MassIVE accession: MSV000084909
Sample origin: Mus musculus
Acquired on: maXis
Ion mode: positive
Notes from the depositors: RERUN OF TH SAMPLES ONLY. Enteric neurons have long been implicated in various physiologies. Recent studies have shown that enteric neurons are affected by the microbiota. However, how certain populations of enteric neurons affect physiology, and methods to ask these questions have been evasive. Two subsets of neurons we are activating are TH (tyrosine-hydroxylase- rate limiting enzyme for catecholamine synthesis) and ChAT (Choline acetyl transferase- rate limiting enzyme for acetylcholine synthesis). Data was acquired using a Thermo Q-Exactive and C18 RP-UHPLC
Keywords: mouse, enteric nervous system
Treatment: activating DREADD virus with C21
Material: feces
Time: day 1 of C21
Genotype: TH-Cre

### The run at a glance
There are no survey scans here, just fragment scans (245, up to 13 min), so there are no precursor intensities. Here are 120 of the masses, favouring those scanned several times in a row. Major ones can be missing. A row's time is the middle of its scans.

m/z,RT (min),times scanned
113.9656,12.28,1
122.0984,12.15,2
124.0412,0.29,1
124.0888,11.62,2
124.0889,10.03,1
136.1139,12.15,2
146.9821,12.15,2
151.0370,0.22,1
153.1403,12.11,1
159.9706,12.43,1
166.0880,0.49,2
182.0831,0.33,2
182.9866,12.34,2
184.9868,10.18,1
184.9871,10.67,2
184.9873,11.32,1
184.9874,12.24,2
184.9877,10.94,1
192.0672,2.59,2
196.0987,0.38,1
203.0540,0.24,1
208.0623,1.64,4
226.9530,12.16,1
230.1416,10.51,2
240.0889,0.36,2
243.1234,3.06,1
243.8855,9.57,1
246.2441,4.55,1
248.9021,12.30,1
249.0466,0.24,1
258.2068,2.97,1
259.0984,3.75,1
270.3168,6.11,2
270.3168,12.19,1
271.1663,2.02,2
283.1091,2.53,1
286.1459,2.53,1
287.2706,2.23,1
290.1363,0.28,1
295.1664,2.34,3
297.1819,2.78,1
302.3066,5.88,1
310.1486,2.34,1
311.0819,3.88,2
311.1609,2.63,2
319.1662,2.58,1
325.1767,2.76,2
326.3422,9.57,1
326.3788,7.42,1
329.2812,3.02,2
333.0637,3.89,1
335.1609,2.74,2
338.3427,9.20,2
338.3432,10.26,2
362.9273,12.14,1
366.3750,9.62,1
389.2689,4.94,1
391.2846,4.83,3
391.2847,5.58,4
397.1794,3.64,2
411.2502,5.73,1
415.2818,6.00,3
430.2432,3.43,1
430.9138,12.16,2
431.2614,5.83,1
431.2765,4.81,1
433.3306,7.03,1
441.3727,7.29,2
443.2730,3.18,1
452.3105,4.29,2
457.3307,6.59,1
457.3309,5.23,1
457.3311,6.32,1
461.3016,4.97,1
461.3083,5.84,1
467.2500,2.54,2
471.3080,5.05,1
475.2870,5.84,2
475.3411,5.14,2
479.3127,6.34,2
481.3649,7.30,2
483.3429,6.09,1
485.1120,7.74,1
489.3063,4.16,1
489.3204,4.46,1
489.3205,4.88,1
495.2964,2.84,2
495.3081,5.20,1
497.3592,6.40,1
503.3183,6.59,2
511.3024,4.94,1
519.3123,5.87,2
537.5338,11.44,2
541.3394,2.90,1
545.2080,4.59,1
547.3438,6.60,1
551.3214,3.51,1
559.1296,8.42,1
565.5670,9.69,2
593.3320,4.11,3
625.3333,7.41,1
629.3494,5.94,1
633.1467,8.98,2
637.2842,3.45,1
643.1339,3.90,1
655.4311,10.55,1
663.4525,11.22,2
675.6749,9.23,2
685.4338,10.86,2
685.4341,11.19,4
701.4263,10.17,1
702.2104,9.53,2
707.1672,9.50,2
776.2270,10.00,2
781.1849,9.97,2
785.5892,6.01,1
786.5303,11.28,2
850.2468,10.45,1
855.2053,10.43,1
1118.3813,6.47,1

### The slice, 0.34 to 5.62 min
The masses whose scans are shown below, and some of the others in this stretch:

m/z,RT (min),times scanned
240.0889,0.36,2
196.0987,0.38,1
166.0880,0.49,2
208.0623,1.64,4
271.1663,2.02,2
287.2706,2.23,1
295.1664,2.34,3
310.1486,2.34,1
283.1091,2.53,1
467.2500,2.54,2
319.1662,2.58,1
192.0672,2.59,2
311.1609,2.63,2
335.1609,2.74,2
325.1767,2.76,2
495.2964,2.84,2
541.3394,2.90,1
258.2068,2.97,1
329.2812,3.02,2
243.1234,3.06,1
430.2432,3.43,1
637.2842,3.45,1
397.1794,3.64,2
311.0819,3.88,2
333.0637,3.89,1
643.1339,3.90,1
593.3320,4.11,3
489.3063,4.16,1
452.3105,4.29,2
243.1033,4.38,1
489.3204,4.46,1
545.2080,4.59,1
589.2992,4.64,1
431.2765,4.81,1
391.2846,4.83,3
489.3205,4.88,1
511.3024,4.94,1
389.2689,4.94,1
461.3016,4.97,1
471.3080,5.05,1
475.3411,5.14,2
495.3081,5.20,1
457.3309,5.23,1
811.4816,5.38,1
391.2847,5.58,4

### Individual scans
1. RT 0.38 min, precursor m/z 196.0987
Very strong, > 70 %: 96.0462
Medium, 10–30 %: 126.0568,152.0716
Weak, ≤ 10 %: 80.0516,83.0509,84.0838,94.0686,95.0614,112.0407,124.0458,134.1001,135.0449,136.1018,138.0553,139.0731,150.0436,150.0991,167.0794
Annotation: Best ion formula, uncertain: C10H14NO3+. This scan alone may not settle the call.
Fragment ions: 152.0716 = C8H10NO2+ (C2H4O lost); 138.0553 = C7H8NO2+ (C3H6O lost); 135.0449 = C8H7O2+ (C2H7NO lost); 126.0568 = C6H8NO2+ (C4H6O lost); 112.0407 = C5H6NO2+ (C5H8O lost); 96.0462 = C5H6NO+ (C5H8O2 lost); 83.0509 = C5H7O+ (C5H7NO2 lost); 80.0516 = C5H6N+ (C5H8O3 lost)

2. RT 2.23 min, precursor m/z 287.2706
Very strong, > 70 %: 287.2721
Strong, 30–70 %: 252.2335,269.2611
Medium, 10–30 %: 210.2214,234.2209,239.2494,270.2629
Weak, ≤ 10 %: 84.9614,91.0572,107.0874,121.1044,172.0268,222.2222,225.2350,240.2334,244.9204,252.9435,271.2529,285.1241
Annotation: Ion formula C16H35N2O2+; adduct and structure open.
Fragment ions: 287.2721 = C16H35N2O2+ precursor; 269.2611 = C16H33N2O+ (H2O lost); 252.2335 = C16H30NO+ (H2O + NH3 lost); 240.2334 = C15H30NO+ (CH5NO lost); 239.2494 = C15H31N2+ (CH4O2 lost); 225.2350 = C14H29N2+ (C2H6O2 lost); 222.2222 = C15H28N+; 107.0874 = C8H11+

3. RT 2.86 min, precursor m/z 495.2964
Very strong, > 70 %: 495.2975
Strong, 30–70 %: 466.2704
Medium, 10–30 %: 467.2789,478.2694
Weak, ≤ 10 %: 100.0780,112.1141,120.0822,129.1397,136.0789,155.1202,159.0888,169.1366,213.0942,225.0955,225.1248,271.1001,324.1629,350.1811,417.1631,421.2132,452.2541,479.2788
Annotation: Ion C28H39N4O4+, likely [M+H]+ of C28H38N4O4; structure open.
Fragment ions: 495.2975 = C28H39N4O4+ precursor; 466.2704 = C27H36N3O4+ (CH3N lost); 452.2541 = C26H34N3O4+ (C2H5N lost); 421.2132 = C25H29N2O4+ (C3H10N2 lost); 350.1811 = C22H24NO3+ (C6H15N3O lost); 324.1629 = C20H22NO3+ (C8H17N3O lost); 225.1248 = C11H17N2O3+; 225.0955 = C15H13O2+; 213.0942 = C14H13O2+; 169.1366 = C9H17N2O+; 159.0888 = C5H11N4O2+; 155.1202 = C8H15N2O+; 136.0789 = C8H10NO+; 129.1397 = C7H17N2+; 120.0822 = C8H10N+; 112.1141 = C7H14N+; 100.0780 = C5H10NO+
Possible structures for C28H38N4O4 [M+H]+ (probability): O=C1CC2NCCCNCCCCN(CCCN1)C(=O)CCc1ccc(O)c(c1)Oc1ccc2cc1 (in silico) 8%; O=C1CC2NCCCNCCCCN(CCCN1)C(=O)C(Cc1ccc(O)cc1)c1cc2ccc1O (in silico) 3%; none of these 89%

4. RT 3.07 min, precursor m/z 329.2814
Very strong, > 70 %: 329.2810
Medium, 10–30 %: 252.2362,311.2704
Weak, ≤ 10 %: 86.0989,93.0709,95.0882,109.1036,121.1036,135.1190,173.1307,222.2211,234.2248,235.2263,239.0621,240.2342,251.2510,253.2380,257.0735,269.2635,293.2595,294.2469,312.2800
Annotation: Ion formula C18H37N2O3+; adduct and structure open.
Fragment ions: 329.2810 = C18H37N2O3+ precursor; 311.2704 = C18H35N2O2+ (H2O lost); 294.2469 = C18H32NO2+ (H2O + NH3 lost); 293.2595 = C18H33N2O+ (2 H2O lost); 269.2635 = C16H33N2O+ (C2H4O2 lost); 252.2362 = C16H30NO+ (C2H7NO2 lost); 251.2510 = C16H31N2+ (C2H6O3 lost); 240.2342 = C15H30NO+ (C3H7NO2 lost); 234.2248 = C16H28N+; 173.1307 = C8H17N2O2+ (C10H20O lost); 135.1190 = C10H15+; 121.1036 = C9H13+; 109.1036 = C8H13+; 95.0882 = C7H11+; 93.0709 = C7H9+; 86.0989 = C5H12N+

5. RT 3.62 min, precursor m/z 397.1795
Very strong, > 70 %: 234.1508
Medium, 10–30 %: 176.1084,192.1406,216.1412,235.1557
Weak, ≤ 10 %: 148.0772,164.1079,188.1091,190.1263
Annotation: Best ion formula, uncertain: C19H29N2O5S+. Likely class: Carboxylic acids and derivatives. This scan alone may not settle the call.
Fragment ions: 234.1508 = C14H20NO2+ (C5H9NO3S lost); 216.1412 = C14H18NO+ (C5H11NO4S lost); 192.1406 = C12H18NO+; 176.1084 = C11H14NO+; 148.0772 = C9H10NO+

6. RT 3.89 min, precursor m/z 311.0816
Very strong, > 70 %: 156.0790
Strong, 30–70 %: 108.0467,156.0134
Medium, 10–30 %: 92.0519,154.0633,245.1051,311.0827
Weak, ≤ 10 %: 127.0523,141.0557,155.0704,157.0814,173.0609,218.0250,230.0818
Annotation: Likely Sulfadimethoxine, COc1cc(NS(=O)(=O)c2ccc(N)cc2)nc(OC)n1 (C12H14N4O4S, [M+H]+). Likely class: Benzene and substituted derivatives.
Fragment ions: 311.0827 = C12H15N4O4S+ precursor; 245.1051 = C12H13N4O2+ (H2O2S lost); 218.0250 = C6H8N3O4S+ (C6H7N lost); 156.0790 = C6H10N3O2+ (C6H5NO2S lost); 156.0134 = C6H6NO2S+ (C6H9N3O2 lost); 154.0633 = C6H8N3O2+ (C6H7NO2S lost); 141.0557 = C7H9O3+ (C5H6N4OS lost); 127.0523 = C5H7N2O2+ (C7H8N2O2S lost); 108.0467 = C6H6NO+; 92.0519 = C6H6N+
Possible structures for C12H14N4O4S [M+H]+ (probability): Sulfadimethoxine, COc1cc(NS(=O)(=O)c2ccc(N)cc2)nc(OC)n1 79%; sulphamoprine, COc1cc(OC)nc(NS(=O)(=O)c2ccc(N)cc2)n1 9%; Sulfadoxine, COc1ncnc(NS(=O)(=O)c2ccc(N)cc2)c1OC 5%; none of these 7%

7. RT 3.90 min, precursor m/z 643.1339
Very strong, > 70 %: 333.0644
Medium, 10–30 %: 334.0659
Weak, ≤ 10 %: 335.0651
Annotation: Appears at about the same time as scan 6, and together they fit one molecule, C12H14N4O4S, as [M+H]+ there and [2M+Na]+ here. The ion is then C24H28N8NaO8S2+.

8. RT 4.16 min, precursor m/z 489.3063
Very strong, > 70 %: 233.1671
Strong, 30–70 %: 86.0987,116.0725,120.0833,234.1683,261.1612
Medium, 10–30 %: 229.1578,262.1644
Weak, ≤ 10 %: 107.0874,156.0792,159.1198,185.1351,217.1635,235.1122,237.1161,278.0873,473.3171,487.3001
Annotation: Ion C26H41N4O5+, likely [M+H]+ of C26H40N4O5; structure open. Likely class: Polypeptides. This scan alone may not settle the call.
Fragment ions: 233.1671 = C14H21N2O+; 229.1578 = C11H21N2O3+; 217.1635 = C15H21O+; 185.1351 = C14H17+; 159.1198 = C12H15+; 156.0792 = C6H10N3O2+; 120.0833 = C8H10N+; 116.0725 = C5H10NO2+; 107.0874 = C8H11+; 86.0987 = C5H12N+

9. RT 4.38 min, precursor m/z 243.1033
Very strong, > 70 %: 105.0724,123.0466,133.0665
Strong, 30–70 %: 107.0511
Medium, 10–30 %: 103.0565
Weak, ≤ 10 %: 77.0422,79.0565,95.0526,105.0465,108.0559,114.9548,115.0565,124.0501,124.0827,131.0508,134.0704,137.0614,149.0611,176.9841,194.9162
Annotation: [M+H]+ of C15H14O3; best candidate, uncertain: Equol, Oc1ccc(C2COc3cc(O)ccc3C2)cc1. Likely class: Isoflavonoids.
Fragment ions: 149.0611 = C9H9O2+ (C6H6O lost); 137.0614 = C8H9O2+ (C7H6O lost); 133.0665 = C9H9O+ (C6H6O2 lost); 131.0508 = C9H7O+ (C6H8O2 lost); 123.0466 = C7H7O2+ (C8H8O lost); 115.0565 = C9H7+ (C6H8O3 lost); 107.0511 = C7H7O+ (C8H8O2 lost); 105.0724 = C8H9+ (C7H6O3 lost); 103.0565 = C8H7+ (C7H8O3 lost); 79.0565 = C6H7+ (C9H8O3 lost)
Possible structures for C15H14O3 [M+H]+ (probability): Equol, Oc1ccc(C2COc3cc(O)ccc3C2)cc1 62%; 3-(3-hydroxyphenyl)-3,4-dihydro-2H-1-benzopyran-7-ol, Oc1cccc(C2COc3cc(O)ccc3C2)c1 4%; none of these 34%

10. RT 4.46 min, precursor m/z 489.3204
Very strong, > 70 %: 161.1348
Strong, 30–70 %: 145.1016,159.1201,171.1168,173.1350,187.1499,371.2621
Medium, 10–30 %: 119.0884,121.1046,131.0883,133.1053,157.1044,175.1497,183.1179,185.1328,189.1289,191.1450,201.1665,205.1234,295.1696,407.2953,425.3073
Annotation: Ion C29H45O6+, likely [M+H]+ of C29H44O6; structure open.
Fragment ions: 425.3073 = C28H41O3+ (CH2O2 + H2O lost); 407.2953 = C28H39O2+; 371.2621 = C24H35O3+ (C5H10O3 lost); 205.1234 = C13H17O2+; 201.1665 = C15H21+; 191.1450 = C13H19O+; 189.1289 = C13H17O+; 187.1499 = C14H19+; 185.1328 = C14H17+; 183.1179 = C14H15+; 175.1497 = C13H19+; 173.1350 = C13H17+; 171.1168 = C13H15+; 161.1348 = C12H17+; 159.1201 = C12H15+; 157.1044 = C12H13+; 145.1016 = C11H13+; 131.0883 = C10H11+; 119.0884 = C9H11+
Possible structures for C29H44O6 [M+H]+ (probability): CC1(C)CCC2(C(=O)O)CCC3=C(CCC4C3(C)CCC3C4(C)CC(O)C(O)C3(C)C(=O)O)C2C1 27%; none of these 73%

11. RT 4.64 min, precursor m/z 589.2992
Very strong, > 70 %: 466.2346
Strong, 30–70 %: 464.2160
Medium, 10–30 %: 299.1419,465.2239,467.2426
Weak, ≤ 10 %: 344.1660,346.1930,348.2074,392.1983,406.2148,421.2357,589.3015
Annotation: Ion C33H41N4O6+, likely [M+H]+ of C33H40N4O6; structure open. Likely class: Tetrapyrroles and derivatives.
Fragment ions: 466.2346 = C26H32N3O5+ (C7H9NO lost); 464.2160 = C27H30NO6+ (C6H11N3 lost); 406.2148 = C24H28N3O3+ (C9H13NO3 lost); 346.1930 = C22H24N3O+
Possible structures for C33H40N4O6 [M+H]+ (probability): CC=C1C(=CC2=NC(=Cc3[nH]c(CC4NC(=O)C(CC)=C4C)c(C)c3CCC(=O)O)C(CCC(=O)O)=C2C)NC(=O)C1C (in silico) 13%; none of these 87%

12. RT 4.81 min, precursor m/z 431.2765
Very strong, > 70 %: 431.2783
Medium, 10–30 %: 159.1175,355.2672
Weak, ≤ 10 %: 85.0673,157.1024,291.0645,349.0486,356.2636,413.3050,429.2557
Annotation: Best ion formula, uncertain: C24H40NaO5+.
Fragment ions: 431.2783 = C24H40NaO5+ precursor; 157.1024 = C12H13+; 85.0673 = C5H9O+

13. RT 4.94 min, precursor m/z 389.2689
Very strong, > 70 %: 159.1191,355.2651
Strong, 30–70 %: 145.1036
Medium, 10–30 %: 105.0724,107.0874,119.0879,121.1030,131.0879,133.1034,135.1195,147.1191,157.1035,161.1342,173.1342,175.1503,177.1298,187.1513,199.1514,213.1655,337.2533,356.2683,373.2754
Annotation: Ion formula C24H37O4+; adduct and structure open. Likely class: Steroids and steroid derivatives.
Fragment ions: 213.1655 = C16H21+ (C8H16O4 lost); 199.1514 = C15H19+ (C9H18O4 lost); 187.1513 = C14H19+; 177.1298 = C12H17O+; 175.1503 = C13H19+; 173.1342 = C13H17+; 161.1342 = C12H17+; 159.1191 = C12H15+; 157.1035 = C12H13+; 147.1191 = C11H15+; 145.1036 = C11H13+; 135.1195 = C10H15+; 133.1034 = C10H13+; 131.0879 = C10H11+; 121.1030 = C9H13+; 119.0879 = C9H11+; 107.0874 = C8H11+; 105.0724 = C8H9+

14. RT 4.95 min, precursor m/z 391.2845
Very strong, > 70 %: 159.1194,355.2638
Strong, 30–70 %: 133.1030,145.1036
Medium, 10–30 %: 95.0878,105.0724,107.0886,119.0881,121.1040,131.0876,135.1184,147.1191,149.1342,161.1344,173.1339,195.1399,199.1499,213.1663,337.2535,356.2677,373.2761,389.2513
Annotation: Ion C24H39O4+, likely [M+H]+ of C24H38O4; structure open. Likely class: Steroids and steroid derivatives. This scan alone may not settle the call.
Fragment ions: 373.2761 = C24H37O3+ (H2O lost); 355.2638 = C24H35O2+ (2 H2O lost); 337.2535 = C24H33O+ (3 H2O lost); 213.1663 = C16H21+ (C8H18O4 lost); 199.1499 = C15H19+ (C9H20O4 lost); 195.1399 = C12H19O2+ (C12H20O2 lost); 173.1339 = C13H17+; 161.1344 = C12H17+; 159.1194 = C12H15+; 149.1342 = C11H17+; 147.1191 = C11H15+; 145.1036 = C11H13+; 135.1184 = C10H15+; 133.1030 = C10H13+; 131.0876 = C10H11+; 121.1040 = C9H13+; 119.0881 = C9H11+; 105.0724 = C8H9+; 95.0878 = C7H11+
Possible structures (probability): CC(CCC(=O)O)C1CCC2C3CC(=O)C4CC(O)CCC4(C)C3CCC12C as [M+H]+ 14%; 3beta,7beta-Dihydroxychol-5-en-24-oic Acid, CC(CCC(=O)O)C1CCC2C3C(O)C=C4CC(O)CCC4(C)C3CCC12C as [M+H]+ 6%; Muricholic acid, CC(CCC(=O)O)C1CCC2C3C(O)C(O)C4CC(O)CCC4(C)C3CCC12C as [M+H-H2O]+ 4%; 12alpha-hydroxy-3-oxo-5beta-cholan-24-oate, CC(CCC(=O)O)C1CCC2C3CCC4CC(=O)CCC4(C)C3CC(O)C12C as [M+H]+ 3%; none of these 73%

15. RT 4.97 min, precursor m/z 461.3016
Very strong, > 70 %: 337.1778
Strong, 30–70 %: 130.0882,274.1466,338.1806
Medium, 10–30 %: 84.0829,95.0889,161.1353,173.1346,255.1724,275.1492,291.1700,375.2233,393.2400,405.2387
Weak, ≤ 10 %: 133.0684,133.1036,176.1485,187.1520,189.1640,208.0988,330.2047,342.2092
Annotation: Ion C26H41N2O5+, likely [M+H]+ of C26H40N2O5; structure open. This scan alone may not settle the call.
Fragment ions: 405.2387 = C22H33N2O5+ (C4H8 lost); 393.2400 = C21H33N2O5+ (C5H8 lost); 342.2092 = C21H28NO3+ (C5H13NO2 lost); 337.1778 = C17H25N2O5+ (C9H16 lost); 274.1466 = C16H20NO3+ (C10H21NO2 lost); 255.1724 = C13H23N2O3+; 208.0988 = C11H14NO3+; 187.1520 = C14H19+; 173.1346 = C13H17+; 161.1353 = C12H17+; 133.1036 = C10H13+; 130.0882 = C6H12NO2+; 84.0829 = C5H10N+

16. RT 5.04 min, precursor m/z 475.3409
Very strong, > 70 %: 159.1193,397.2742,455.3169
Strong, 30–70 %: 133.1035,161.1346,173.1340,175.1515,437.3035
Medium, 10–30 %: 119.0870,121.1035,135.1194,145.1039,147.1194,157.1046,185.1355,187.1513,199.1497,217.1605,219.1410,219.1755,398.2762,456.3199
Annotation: Best ion formula, uncertain: C29H47O5+.
Fragment ions: 397.2742 = C26H37O3+; 219.1755 = C15H23O+; 219.1410 = C14H19O2+; 217.1605 = C15H21O+; 199.1497 = C15H19+; 187.1513 = C14H19+; 185.1355 = C14H17+; 175.1515 = C13H19+; 173.1340 = C13H17+; 161.1346 = C12H17+; 159.1193 = C12H15+; 157.1046 = C12H13+; 147.1194 = C11H15+; 145.1039 = C11H13+; 135.1194 = C10H15+; 133.1035 = C10H13+; 121.1035 = C9H13+; 119.0870 = C9H11+

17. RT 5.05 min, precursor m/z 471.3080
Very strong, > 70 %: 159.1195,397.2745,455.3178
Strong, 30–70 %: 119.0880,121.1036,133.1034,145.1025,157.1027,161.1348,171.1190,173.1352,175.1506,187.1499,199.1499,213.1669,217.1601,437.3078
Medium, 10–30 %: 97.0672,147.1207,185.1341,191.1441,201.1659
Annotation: Best ion formula, uncertain: C29H43O5+. This scan alone may not settle the call.
Fragment ions: 397.2745 = C26H37O3+ (C3H6O2 lost); 217.1601 = C15H21O+; 213.1669 = C16H21+; 201.1659 = C15H21+; 199.1499 = C15H19+; 191.1441 = C13H19O+; 187.1499 = C14H19+; 185.1341 = C14H17+; 175.1506 = C13H19+; 173.1352 = C13H17+; 171.1190 = C13H15+; 161.1348 = C12H17+; 159.1195 = C12H15+; 157.1027 = C12H13+; 145.1025 = C11H13+; 133.1034 = C10H13+; 121.1036 = C9H13+; 119.0880 = C9H11+; 97.0672 = C6H9O+

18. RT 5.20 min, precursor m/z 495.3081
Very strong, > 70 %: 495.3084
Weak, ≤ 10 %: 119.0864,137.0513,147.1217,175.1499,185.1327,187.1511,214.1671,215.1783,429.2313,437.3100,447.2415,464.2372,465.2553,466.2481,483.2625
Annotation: Ion formula C29H44NaO5+; adduct and structure open. This ion alone may not settle the call.

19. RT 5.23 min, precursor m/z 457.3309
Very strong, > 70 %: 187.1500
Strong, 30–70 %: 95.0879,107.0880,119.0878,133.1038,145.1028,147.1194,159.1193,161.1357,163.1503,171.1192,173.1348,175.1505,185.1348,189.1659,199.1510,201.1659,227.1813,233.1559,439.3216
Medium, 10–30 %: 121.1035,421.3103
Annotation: Ion C29H45O4+, likely [M+H]+ of C29H44O4; structure open.
Fragment ions: 439.3216 = C29H43O3+ (H2O lost); 421.3103 = C29H41O2+ (2 H2O lost); 233.1559 = C15H21O2+; 227.1813 = C17H23+; 201.1659 = C15H21+; 199.1510 = C15H19+; 189.1659 = C14H21+; 187.1500 = C14H19+; 185.1348 = C14H17+; 175.1505 = C13H19+; 173.1348 = C13H17+; 171.1192 = C13H15+; 163.1503 = C12H19+; 161.1357 = C12H17+; 159.1193 = C12H15+; 147.1194 = C11H15+; 145.1028 = C11H13+; 133.1038 = C10H13+; 121.1035 = C9H13+; 119.0878 = C9H11+; 107.0880 = C8H11+; 95.0879 = C7H11+
Possible structures for C29H44O4 [M+H]+ (probability): 30-Norhederagenin, C=C1CCC2(C(=O)O)CCC3(C)C(=CCC4C5(C)CCC(O)C(C)(CO)C5CCC43C)C2C1 17%; none of these 83%

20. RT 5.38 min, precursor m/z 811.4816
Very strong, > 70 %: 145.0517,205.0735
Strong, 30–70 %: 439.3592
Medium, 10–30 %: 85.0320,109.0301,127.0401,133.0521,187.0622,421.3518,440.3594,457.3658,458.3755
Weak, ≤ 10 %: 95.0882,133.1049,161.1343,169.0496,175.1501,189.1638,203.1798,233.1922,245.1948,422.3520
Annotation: Ion C43H71O14+, likely [M+H]+ of C43H70O14; structure open. Likely class: Prenol lipids.
Fragment ions: 439.3592 = C30H47O2+; 421.3518 = C30H45O+; 245.1948 = C17H25O+; 233.1922 = C16H25O+; 205.0735 = C8H13O6+; 203.1798 = C15H23+; 189.1638 = C14H21+; 187.0622 = C8H11O5+; 175.1501 = C13H19+; 169.0496 = C8H9O4+; 161.1343 = C12H17+; 145.0517 = C6H9O4+; 133.0521 = C5H9O4+; 127.0401 = C6H7O3+; 109.0301 = C6H5O2+; 95.0882 = C7H11+

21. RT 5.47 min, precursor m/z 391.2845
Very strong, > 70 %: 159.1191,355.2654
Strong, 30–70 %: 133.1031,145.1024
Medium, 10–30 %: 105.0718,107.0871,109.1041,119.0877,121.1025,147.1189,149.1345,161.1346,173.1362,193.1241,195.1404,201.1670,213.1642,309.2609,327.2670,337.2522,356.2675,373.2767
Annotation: Ion C24H39O4+, likely [M+H]+ of C24H38O4; structure open. Likely class: Steroids and steroid derivatives. This scan alone may not settle the call.
Fragment ions: 373.2767 = C24H37O3+ (H2O lost); 355.2654 = C24H35O2+ (2 H2O lost); 309.2609 = C23H33+; 213.1642 = C16H21+ (C8H18O4 lost); 201.1670 = C15H21+ (C9H18O4 lost); 195.1404 = C12H19O2+ (C12H20O2 lost); 193.1241 = C12H17O2+ (C12H22O2 lost); 173.1362 = C13H17+; 161.1346 = C12H17+; 159.1191 = C12H15+; 149.1345 = C11H17+; 147.1189 = C11H15+; 145.1024 = C11H13+; 133.1031 = C10H13+; 121.1025 = C9H13+; 119.0877 = C9H11+; 109.1041 = C8H13+; 107.0871 = C8H11+; 105.0718 = C8H9+
Possible structures (probability): CC(CCC(=O)O)C1CCC2C3CC(=O)C4CC(O)CCC4(C)C3CCC12C as [M+H]+ 14%; 3beta,7beta-Dihydroxychol-5-en-24-oic Acid, CC(CCC(=O)O)C1CCC2C3C(O)C=C4CC(O)CCC4(C)C3CCC12C as [M+H]+ 6%; Muricholic acid, CC(CCC(=O)O)C1CCC2C3C(O)C(O)C4CC(O)CCC4(C)C3CCC12C as [M+H-H2O]+ 4%; 12alpha-hydroxy-3-oxo-5beta-cholan-24-oate, CC(CCC(=O)O)C1CCC2C3CCC4CC(=O)CCC4(C)C3CC(O)C12C as [M+H]+ 3%; none of these 73%

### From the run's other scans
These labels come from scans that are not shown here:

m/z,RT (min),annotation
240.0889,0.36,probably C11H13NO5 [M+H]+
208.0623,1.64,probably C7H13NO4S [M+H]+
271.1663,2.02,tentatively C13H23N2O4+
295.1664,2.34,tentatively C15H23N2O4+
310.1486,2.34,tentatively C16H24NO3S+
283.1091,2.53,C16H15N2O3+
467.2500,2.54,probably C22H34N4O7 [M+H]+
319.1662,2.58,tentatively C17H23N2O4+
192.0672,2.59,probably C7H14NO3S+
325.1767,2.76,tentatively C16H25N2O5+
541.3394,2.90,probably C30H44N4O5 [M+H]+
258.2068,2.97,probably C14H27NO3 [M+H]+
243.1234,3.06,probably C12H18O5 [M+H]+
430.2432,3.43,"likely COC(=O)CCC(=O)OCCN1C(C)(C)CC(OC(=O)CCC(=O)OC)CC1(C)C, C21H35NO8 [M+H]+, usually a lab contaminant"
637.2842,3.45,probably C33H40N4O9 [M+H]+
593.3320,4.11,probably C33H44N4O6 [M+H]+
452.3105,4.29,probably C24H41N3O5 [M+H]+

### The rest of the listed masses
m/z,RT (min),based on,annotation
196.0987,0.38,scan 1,tentatively C10H14NO3+
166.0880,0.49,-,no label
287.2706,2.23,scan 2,C16H35N2O2+
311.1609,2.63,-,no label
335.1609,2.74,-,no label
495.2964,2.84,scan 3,probably C28H38N4O4 [M+H]+
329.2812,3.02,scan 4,C18H37N2O3+
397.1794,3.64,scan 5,tentatively C19H29N2O5S+
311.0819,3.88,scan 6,"likely Sulfadimethoxine, C12H14N4O4S [M+H]+, often an added standard"
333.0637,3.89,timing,"probably [M+Na]+ of the molecule that gives 311.0819 (likely Sulfadimethoxine), often an added standard"
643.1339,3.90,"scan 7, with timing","probably [2M+Na]+ of the molecule that gives 311.0819 (likely Sulfadimethoxine), often an added standard"
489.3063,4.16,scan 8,probably C26H40N4O5 [M+H]+
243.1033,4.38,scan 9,"tentatively Equol, C15H14O3 [M+H]+"
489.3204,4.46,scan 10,probably C29H44O6 [M+H]+
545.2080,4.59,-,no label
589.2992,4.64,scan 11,probably C33H40N4O6 [M+H]+
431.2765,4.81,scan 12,tentatively C24H40NaO5+
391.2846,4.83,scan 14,probably C24H38O4 [M+H]+
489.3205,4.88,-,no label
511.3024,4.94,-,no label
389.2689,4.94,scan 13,C24H37O4+
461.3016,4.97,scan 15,probably C26H40N2O5 [M+H]+
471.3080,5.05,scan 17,tentatively C29H43O5+
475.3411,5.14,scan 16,tentatively C29H47O5+
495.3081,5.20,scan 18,probably C29H44NaO5+
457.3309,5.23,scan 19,probably C29H44O4 [M+H]+
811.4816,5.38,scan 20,probably C43H70O14 [M+H]+
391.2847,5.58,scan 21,probably C24H38O4 [M+H]+

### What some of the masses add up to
- At 3.88 min, 3 masses probably come from one molecule, likely Sulfadimethoxine (C12H14N4O4S), often an added standard: 311.0819 [M+H]+, 333.0637 [M+Na]+ and 643.1339 [2M+Na]+.